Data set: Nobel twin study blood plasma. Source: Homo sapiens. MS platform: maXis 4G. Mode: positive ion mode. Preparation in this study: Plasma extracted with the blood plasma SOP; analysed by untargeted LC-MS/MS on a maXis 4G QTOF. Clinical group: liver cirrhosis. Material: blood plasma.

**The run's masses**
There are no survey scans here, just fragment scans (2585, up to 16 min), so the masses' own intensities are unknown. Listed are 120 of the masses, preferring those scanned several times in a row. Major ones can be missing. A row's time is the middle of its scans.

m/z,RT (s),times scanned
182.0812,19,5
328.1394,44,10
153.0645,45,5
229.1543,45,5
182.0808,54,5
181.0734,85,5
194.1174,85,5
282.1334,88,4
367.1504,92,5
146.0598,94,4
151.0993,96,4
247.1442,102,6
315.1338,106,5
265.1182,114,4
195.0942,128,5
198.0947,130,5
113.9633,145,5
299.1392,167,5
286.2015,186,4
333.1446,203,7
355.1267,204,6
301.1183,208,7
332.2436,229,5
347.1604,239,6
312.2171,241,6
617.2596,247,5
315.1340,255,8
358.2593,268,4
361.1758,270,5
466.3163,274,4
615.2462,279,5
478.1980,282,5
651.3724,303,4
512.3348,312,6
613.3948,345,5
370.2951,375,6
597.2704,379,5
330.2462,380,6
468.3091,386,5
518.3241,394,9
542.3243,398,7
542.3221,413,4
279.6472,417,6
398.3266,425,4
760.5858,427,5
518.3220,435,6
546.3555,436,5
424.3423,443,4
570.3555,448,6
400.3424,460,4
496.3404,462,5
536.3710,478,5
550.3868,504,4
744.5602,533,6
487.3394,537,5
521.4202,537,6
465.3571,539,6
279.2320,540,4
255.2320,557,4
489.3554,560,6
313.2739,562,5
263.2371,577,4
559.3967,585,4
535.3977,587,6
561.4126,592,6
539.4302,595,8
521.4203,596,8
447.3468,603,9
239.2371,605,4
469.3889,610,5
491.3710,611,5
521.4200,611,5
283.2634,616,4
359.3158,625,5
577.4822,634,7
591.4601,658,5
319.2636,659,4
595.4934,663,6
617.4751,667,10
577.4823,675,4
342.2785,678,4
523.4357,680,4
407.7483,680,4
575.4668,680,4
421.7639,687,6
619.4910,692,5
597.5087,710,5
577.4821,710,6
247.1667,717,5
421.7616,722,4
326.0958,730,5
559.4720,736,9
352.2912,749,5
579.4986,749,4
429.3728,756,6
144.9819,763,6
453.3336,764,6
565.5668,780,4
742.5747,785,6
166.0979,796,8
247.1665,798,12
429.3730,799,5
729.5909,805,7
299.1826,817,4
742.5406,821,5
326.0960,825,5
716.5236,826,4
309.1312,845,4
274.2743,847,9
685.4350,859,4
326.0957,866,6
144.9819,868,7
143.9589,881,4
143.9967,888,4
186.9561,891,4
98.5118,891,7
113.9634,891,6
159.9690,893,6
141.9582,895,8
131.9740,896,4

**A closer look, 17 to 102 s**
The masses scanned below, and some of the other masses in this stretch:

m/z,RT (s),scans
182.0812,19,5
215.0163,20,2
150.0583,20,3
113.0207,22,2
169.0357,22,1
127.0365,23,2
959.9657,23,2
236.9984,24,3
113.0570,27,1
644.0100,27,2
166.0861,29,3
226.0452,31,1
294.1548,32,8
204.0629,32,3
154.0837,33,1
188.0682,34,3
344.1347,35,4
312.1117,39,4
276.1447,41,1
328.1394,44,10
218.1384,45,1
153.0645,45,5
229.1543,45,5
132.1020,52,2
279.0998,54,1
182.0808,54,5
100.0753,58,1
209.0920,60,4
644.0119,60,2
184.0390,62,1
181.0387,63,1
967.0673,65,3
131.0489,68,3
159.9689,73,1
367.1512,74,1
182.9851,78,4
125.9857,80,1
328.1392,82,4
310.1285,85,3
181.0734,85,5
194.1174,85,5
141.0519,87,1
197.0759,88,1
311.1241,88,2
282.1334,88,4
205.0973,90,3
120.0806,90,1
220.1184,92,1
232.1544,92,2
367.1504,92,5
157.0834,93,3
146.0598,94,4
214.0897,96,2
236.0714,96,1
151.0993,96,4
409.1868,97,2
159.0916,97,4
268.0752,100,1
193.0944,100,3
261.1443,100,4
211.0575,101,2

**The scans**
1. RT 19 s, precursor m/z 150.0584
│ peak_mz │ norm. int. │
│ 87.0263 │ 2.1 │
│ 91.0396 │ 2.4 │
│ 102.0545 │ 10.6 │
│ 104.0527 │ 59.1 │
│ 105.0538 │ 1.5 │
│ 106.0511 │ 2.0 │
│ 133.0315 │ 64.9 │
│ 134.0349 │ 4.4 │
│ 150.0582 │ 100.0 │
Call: [M+H]+ of C5H11NO2S: Methionine, CSCCC(N)C(=O)O. Class: Carboxylic acids and derivatives.
Peak formulas, by exact mass: 150.0582 C5H12NO2S+ precursor | 133.0315 C5H9O2S+ (loss of NH3) | 104.0527 C4H10NS+ (loss of CH2O2) | 102.0545 C4H8NO2+ (loss of CH4S)
Chance of each structure for C5H11NO2S [M+H]+: Methionine, CSCCC(N)C(=O)O, p=91% | none of these, p=9%

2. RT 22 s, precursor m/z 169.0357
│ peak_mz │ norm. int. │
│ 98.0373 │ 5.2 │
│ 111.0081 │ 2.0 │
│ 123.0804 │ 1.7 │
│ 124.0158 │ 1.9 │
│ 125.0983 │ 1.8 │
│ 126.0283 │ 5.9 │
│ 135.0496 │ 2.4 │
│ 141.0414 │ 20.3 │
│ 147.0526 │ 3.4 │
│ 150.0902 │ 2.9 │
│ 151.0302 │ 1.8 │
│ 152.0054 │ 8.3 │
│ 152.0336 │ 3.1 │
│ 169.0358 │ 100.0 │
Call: Tentatively Uric acid, O=c1[nH]c(=O)c2[nH]c(O)nc2[nH]1 (C5H4N4O3, [M+H]+).

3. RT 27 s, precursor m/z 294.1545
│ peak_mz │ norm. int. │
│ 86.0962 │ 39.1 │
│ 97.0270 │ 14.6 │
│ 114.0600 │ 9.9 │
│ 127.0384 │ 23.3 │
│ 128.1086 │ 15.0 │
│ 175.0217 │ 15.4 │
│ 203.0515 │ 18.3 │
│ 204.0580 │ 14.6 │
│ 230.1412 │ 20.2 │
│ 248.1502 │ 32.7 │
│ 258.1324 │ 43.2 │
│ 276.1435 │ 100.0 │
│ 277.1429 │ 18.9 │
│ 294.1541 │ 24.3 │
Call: The ion is C12H24NO7+.
Peak formulas, by exact mass: 294.1541 C12H24NO7+ precursor | 276.1435 C12H22NO6+ (loss of H2O) | 258.1324 C12H20NO5+ (loss of 2 H2O) | 127.0384 C6H7O3+ | 86.0962 C5H12N+

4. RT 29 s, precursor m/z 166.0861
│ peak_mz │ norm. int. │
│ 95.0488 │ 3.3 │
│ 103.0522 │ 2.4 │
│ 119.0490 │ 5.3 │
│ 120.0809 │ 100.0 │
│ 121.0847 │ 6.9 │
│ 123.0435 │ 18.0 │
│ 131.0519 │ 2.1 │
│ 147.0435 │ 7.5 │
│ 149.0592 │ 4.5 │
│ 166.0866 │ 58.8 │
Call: The ion is C9H12NO2+. Class: Carboxylic acids and derivatives.
Peak formulas, by exact mass: 166.0866 C9H12NO2+ precursor | 149.0592 C9H9O2+ (loss of NH3) | 123.0435 C7H7O2+ (loss of C2H5N) | 120.0809 C8H10N+ (loss of CH2O2) | 119.0490 C8H7O+ (loss of CH5NO)

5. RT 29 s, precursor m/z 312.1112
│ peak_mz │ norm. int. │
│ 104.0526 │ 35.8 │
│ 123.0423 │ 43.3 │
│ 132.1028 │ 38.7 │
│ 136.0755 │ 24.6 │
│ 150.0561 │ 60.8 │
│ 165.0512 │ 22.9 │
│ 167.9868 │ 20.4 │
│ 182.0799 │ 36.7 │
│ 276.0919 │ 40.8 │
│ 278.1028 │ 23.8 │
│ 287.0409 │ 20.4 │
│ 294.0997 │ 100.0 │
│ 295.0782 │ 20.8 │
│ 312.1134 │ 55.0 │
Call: Neutral losses: H2O to 294.0997. By mass alone: 136.0755 C8H10NO+. Commonly read as 136.0755 (tyrosine immonium), though other structures fit.

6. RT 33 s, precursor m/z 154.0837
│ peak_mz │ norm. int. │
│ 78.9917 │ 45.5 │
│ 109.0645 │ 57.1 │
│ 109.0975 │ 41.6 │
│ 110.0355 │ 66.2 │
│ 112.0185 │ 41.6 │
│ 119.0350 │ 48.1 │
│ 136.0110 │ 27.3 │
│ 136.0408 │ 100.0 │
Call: Best ion formula, uncertain: C6H13NNaO2+. A better scan would help confirm this.

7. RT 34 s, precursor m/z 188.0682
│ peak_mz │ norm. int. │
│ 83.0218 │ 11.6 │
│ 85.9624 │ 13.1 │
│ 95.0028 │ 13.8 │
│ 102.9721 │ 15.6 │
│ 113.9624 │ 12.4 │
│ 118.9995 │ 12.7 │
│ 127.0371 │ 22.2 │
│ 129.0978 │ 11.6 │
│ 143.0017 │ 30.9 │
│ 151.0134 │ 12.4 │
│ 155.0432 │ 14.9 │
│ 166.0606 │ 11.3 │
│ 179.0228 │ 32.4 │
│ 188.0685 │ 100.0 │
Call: The ion is C9H11NNaO2+. This ion alone may not settle the call. Much of the strong signal is not assigned to this ion.

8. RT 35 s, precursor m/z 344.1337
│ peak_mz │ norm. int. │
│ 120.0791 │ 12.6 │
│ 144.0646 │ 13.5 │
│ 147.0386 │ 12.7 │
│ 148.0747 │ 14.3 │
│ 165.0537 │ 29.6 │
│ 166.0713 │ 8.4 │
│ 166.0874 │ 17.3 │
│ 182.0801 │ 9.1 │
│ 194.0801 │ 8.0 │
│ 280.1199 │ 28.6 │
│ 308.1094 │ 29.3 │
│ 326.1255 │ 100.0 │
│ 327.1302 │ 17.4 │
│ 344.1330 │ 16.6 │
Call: The ion is C15H22NO8+. A better scan would help confirm this.

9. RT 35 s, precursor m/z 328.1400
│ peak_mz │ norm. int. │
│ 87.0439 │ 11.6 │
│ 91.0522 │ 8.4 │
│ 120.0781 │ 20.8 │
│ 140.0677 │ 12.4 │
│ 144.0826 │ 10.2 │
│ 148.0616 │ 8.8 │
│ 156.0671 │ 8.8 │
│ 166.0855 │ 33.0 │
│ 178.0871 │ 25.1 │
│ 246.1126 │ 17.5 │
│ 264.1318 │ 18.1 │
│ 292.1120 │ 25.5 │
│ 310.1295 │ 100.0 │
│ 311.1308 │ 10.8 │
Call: The ion is C15H22NO7+. A better scan would help confirm this.

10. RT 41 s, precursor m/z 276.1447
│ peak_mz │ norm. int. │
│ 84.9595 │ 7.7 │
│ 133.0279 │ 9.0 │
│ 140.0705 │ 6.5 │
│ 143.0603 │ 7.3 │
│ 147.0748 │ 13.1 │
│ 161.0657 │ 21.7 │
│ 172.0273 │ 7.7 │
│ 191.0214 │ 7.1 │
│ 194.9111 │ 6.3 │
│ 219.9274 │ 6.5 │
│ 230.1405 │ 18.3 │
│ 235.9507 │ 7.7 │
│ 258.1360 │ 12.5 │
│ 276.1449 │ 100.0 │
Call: The ion is C12H22NO6+. A better scan would help confirm this.

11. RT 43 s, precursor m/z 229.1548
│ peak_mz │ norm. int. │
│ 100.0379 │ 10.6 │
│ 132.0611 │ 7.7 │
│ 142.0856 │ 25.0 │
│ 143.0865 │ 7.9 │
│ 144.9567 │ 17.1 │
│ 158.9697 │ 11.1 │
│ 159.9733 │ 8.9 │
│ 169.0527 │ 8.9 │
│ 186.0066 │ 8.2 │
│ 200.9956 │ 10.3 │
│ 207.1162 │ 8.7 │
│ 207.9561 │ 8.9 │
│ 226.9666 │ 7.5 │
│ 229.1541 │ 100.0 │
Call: Best ion formula, uncertain: C11H21N2O3+. A better scan would help confirm this.

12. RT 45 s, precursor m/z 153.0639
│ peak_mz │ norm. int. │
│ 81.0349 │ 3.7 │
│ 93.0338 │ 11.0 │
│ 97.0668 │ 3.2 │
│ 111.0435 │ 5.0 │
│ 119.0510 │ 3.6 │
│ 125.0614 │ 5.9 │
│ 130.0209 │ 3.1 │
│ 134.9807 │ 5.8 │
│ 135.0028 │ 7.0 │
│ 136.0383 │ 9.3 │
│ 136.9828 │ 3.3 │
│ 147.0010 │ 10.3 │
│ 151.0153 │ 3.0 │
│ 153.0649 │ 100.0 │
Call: Neutral losses: NH3 to 136.0383. By mass alone: 111.0435 C6H7O2+.

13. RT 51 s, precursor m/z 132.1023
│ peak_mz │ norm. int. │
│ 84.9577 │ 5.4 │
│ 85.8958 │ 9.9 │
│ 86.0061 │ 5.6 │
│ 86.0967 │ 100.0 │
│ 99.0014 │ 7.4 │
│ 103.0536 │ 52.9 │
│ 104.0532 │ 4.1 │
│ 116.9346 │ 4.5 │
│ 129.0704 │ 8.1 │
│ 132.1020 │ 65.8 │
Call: Tentatively Leucine, CC(C)CC(N)C(=O)O or a related isomer (C6H13NO2, [M+H]+). Class: Carboxylic acids and derivatives.
Peak formulas, by exact mass: 132.1020 C6H14NO2+ precursor | 86.0967 C5H12N+ (loss of CH2O2)

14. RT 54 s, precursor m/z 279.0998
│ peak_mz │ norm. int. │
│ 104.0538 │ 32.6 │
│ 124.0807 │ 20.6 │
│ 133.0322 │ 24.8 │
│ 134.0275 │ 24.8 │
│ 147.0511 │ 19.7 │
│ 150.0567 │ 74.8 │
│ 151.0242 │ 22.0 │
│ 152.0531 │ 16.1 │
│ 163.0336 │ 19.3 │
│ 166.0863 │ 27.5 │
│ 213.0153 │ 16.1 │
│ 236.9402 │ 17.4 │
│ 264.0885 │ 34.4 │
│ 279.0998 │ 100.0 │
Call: Neutral losses: C5H7NO3 to 150.0567.

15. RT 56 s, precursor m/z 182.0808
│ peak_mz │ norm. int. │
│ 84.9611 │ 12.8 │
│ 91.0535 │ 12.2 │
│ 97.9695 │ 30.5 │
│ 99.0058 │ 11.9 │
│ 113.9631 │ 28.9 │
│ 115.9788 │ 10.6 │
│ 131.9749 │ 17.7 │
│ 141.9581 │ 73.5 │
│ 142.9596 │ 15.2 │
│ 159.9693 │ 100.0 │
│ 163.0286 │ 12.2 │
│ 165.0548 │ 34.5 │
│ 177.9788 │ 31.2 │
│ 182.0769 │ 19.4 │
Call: Neutral losses: NH3 to 165.0548.

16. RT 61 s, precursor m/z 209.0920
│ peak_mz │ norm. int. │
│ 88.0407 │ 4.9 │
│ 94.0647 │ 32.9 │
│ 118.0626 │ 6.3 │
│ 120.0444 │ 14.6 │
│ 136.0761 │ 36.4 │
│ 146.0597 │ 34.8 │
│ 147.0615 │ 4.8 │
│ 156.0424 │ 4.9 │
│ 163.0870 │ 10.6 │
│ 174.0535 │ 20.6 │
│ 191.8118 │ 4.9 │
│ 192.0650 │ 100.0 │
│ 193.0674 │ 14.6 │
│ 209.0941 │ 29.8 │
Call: [M+H]+ of C10H12N2O3: Kynurenine, Nc1ccccc1C(=O)CC(N)C(=O)O. Class: Organooxygen compounds.
Peak formulas, by exact mass: 209.0941 C10H13N2O3+ precursor | 192.0650 C10H10NO3+ (loss of NH3) | 163.0870 C9H11N2O+ (loss of CH2O2) | 146.0597 C9H8NO+ (loss of CH5NO2) | 136.0761 C8H10NO+ (piece *CC(=O)c1ccccc1N) | 120.0444 C7H6NO+ (piece *C(=O)c1ccccc1N) | 94.0647 C6H8N+ (piece *c1ccccc1N)
Chance of each structure for C10H12N2O3 [M+H]+: Kynurenine, Nc1ccccc1C(=O)CC(N)C(=O)O, p=93% | none of these, p=7%

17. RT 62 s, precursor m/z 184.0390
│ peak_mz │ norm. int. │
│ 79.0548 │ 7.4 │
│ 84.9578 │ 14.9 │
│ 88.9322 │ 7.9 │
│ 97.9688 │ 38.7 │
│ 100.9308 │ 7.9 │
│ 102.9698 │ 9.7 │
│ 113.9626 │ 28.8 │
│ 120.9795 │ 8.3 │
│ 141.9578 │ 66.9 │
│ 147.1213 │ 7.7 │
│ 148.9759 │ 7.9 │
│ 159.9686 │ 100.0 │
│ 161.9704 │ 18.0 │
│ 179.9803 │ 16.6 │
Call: Reads as inorganic or metal-containing ion.

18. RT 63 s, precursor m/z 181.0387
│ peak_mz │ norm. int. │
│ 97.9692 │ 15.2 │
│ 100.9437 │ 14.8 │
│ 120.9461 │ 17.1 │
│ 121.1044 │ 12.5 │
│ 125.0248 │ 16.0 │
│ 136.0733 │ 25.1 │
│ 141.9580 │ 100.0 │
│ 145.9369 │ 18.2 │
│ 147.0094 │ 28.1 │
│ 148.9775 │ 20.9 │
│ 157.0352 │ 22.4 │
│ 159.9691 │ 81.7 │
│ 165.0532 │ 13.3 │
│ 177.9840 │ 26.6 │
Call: Reads as inorganic or metal-containing ion.

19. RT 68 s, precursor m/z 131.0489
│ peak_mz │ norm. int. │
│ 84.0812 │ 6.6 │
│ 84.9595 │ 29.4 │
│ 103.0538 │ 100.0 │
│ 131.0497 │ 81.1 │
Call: Ion C9H7O+, likely [M+H]+ of C9H6O; structure open. A better scan would help confirm this.
Peak formulas, by exact mass: 131.0497 C9H7O+ precursor | 103.0538 C8H7+ (loss of CO)
Chance of each structure for C9H8O2 [M+H-H2O]+: Cinnamic acid, O=C(O)C=Cc1ccccc1, p=10% | none of these, p=90%

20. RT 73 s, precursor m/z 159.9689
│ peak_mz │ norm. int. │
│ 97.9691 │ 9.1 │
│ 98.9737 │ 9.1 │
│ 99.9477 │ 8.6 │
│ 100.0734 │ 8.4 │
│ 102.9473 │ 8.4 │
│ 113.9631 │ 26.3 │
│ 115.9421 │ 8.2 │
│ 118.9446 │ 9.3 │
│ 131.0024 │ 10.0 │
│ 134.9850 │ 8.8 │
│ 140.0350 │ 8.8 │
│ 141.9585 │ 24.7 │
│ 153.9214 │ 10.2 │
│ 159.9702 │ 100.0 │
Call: Reads as inorganic or metal-containing ion.

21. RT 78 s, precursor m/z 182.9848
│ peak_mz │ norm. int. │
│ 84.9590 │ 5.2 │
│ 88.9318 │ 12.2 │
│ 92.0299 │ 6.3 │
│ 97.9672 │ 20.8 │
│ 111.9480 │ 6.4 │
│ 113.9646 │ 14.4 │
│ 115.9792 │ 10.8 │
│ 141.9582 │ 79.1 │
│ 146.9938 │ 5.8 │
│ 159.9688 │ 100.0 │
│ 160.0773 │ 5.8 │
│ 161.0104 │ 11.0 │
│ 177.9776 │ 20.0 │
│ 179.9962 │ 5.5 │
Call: Reads as inorganic or metal-containing ion.

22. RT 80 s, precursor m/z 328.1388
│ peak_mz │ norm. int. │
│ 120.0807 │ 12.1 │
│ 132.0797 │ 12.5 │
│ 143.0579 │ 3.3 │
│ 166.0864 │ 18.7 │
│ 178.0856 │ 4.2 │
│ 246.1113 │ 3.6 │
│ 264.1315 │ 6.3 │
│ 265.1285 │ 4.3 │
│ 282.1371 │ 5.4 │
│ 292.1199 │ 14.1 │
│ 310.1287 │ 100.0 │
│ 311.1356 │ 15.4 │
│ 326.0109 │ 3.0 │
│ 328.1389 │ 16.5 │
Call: Ion C15H22NO7+, likely [M+H]+ of C15H21NO7; structure open.
Peak formulas, by exact mass: 328.1389 C15H22NO7+ precursor | 311.1356 C15H21NO6+• | 310.1287 C15H20NO6+ (loss of H2O) | 178.0856 C10H12NO2+ | 166.0864 C9H12NO2+ | 132.0797 C9H10N+ | 120.0807 C8H10N+

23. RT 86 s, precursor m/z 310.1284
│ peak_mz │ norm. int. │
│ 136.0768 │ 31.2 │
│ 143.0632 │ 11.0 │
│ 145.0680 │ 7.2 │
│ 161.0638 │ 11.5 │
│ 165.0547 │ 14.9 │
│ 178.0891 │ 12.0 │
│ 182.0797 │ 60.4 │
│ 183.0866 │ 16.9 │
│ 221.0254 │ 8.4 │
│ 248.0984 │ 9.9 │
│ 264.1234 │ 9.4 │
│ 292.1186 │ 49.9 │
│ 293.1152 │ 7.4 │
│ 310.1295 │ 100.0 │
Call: Appears at about the same time as scan 22, and together they fit one molecule, C15H21NO7, as [M+H]+ there and [M+H-H2O]+ here. The ion is then C15H20NO6+.

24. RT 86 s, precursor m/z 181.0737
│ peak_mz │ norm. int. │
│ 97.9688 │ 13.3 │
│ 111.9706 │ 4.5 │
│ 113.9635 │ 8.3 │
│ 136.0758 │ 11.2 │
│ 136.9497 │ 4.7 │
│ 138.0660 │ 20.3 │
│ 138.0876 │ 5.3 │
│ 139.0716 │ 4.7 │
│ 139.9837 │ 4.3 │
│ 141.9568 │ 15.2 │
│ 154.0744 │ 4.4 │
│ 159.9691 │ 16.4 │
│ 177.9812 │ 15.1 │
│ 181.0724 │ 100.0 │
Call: Reads as inorganic or metal-containing ion. A better scan would help confirm this.

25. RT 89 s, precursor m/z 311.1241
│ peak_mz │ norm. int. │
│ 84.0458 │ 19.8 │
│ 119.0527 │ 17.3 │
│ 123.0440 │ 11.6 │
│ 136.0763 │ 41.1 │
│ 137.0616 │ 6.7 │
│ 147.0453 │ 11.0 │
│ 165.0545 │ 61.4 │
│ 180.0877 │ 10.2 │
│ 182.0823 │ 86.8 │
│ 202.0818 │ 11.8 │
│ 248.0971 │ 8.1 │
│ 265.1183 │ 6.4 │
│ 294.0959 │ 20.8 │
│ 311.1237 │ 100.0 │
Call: The ion is C14H19N2O6+. A better scan would help confirm this.

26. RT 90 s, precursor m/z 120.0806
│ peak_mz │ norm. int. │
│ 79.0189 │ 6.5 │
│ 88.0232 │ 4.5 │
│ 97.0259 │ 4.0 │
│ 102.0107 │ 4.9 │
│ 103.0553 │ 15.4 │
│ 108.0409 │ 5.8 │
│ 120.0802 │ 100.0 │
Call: The ion is C8H10N+. A better scan would help confirm this.

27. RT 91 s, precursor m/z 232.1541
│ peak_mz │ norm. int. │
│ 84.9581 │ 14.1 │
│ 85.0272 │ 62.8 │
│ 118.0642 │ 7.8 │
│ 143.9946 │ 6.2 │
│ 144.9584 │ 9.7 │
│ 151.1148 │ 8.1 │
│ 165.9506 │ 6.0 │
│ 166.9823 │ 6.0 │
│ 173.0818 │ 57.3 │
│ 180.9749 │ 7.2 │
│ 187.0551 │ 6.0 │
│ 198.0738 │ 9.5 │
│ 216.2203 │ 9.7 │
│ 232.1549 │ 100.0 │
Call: The ion is C11H22NO4+. A better scan would help confirm this.

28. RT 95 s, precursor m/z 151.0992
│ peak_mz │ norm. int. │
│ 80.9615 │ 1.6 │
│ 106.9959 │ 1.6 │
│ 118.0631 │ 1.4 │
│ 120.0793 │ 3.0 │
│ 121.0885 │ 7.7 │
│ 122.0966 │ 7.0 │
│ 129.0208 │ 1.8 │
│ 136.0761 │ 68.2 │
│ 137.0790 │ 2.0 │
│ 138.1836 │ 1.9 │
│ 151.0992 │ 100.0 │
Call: Neutral losses: CH2O to 121.0885. By mass alone: 122.0966 C8H12N+.

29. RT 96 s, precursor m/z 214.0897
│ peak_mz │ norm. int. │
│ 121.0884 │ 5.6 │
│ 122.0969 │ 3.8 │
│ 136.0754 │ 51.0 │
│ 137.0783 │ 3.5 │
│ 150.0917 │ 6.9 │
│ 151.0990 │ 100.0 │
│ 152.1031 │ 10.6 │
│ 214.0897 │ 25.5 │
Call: Ion C10H16NO2S+, likely [M+H]+ of C10H15NO2S; structure open. Class: Pyridines and derivatives.
Peak formulas, by exact mass: 214.0897 C10H16NO2S+ precursor | 151.0990 C9H13NO+• | 150.0917 C9H12NO+ (loss of CH4OS) | 136.0754 C8H10NO+ (loss of C2H6OS)
Chance of each structure for C10H15NO2S [M+H]+: 4-methoxy-3,5-dimethyl-2-(methylsulfinylmethyl)pyridine, COc1c(C)cnc(CS(C)=O)c1C, p=15% | none of these, p=85%

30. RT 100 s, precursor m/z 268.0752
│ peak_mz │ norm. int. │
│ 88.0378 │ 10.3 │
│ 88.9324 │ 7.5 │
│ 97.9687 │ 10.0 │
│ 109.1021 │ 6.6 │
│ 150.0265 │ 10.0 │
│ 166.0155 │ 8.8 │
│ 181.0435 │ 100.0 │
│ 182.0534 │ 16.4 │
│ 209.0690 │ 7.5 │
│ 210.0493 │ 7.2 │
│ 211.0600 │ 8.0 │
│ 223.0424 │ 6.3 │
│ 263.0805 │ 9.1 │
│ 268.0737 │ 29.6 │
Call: Best ion formula, uncertain: C11H14N3O3S+.
Peak formulas, by exact mass: 268.0737 C11H14N3O3S+ precursor | 181.0435 C8H9N2OS+ (loss of C3H5NO2) | 97.9687 C3NOS+

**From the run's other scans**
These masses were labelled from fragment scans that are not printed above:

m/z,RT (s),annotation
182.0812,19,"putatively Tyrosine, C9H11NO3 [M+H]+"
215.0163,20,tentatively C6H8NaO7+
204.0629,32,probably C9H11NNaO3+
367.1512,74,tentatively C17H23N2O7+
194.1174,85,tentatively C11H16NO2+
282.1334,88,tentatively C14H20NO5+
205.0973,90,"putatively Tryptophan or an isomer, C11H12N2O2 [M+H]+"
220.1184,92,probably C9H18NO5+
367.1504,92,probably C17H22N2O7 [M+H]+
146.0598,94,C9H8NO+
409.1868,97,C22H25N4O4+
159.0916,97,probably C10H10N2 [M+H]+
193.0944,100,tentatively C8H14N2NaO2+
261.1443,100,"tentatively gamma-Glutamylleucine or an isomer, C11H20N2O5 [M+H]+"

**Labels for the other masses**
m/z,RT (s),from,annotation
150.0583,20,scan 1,"Methionine, C5H11NO2S [M+H]+"
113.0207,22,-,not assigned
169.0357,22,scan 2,"tentatively Uric acid, C5H4N4O3 [M+H]+"
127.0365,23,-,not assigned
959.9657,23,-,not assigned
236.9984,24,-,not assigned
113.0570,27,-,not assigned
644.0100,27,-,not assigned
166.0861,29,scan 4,C9H12NO2+
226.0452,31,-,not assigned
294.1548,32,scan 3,C12H24NO7+
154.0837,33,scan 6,tentatively C6H13NNaO2+
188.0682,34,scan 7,probably C9H11NNaO2+ (the spectrum may be mixed)
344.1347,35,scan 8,probably C15H22NO8+
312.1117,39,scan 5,not assigned
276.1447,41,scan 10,probably C12H22NO6+
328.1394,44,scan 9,probably C15H22NO7+
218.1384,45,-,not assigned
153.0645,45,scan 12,not assigned
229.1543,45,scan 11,tentatively C11H21N2O3+
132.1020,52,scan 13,"tentatively Leucine or an isomer, C6H13NO2 [M+H]+"
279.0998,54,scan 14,not assigned
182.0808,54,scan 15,not assigned
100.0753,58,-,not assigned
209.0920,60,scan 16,"Kynurenine, C10H12N2O3 [M+H]+"
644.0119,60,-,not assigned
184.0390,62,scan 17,probably an inorganic or metal-containing ion
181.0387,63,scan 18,probably an inorganic or metal-containing ion
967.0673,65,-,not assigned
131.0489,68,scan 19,probably C9H6O [M+H]+
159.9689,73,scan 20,probably an inorganic or metal-containing ion
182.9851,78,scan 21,probably an inorganic or metal-containing ion
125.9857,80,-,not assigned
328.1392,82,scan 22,probably C15H21NO7 [M+H]+
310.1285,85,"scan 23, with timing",probably [M+H-H2O]+ of the molecule that gives 328.1392 (C15H21NO7)
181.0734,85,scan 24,probably an inorganic or metal-containing ion
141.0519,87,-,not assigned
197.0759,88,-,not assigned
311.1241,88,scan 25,probably C14H19N2O6+
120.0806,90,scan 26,probably C8H10N+
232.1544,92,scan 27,probably C11H22NO4+
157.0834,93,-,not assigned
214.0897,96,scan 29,probably C10H15NO2S [M+H]+
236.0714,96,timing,probably [M+Na]+ of the molecule that gives 214.0897 (C10H15NO2S)
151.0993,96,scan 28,not assigned
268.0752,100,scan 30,tentatively C11H14N3O3S+
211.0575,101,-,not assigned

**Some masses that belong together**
- At 82 s, 2 masses probably come from one molecule, C15H21NO7: 328.1392 [M+H]+ and 310.1285 [M+H-H2O]+.
- At 96 s, 2 masses probably come from one molecule, C10H15NO2S: 214.0897 [M+H]+ and 236.0714 [M+Na]+.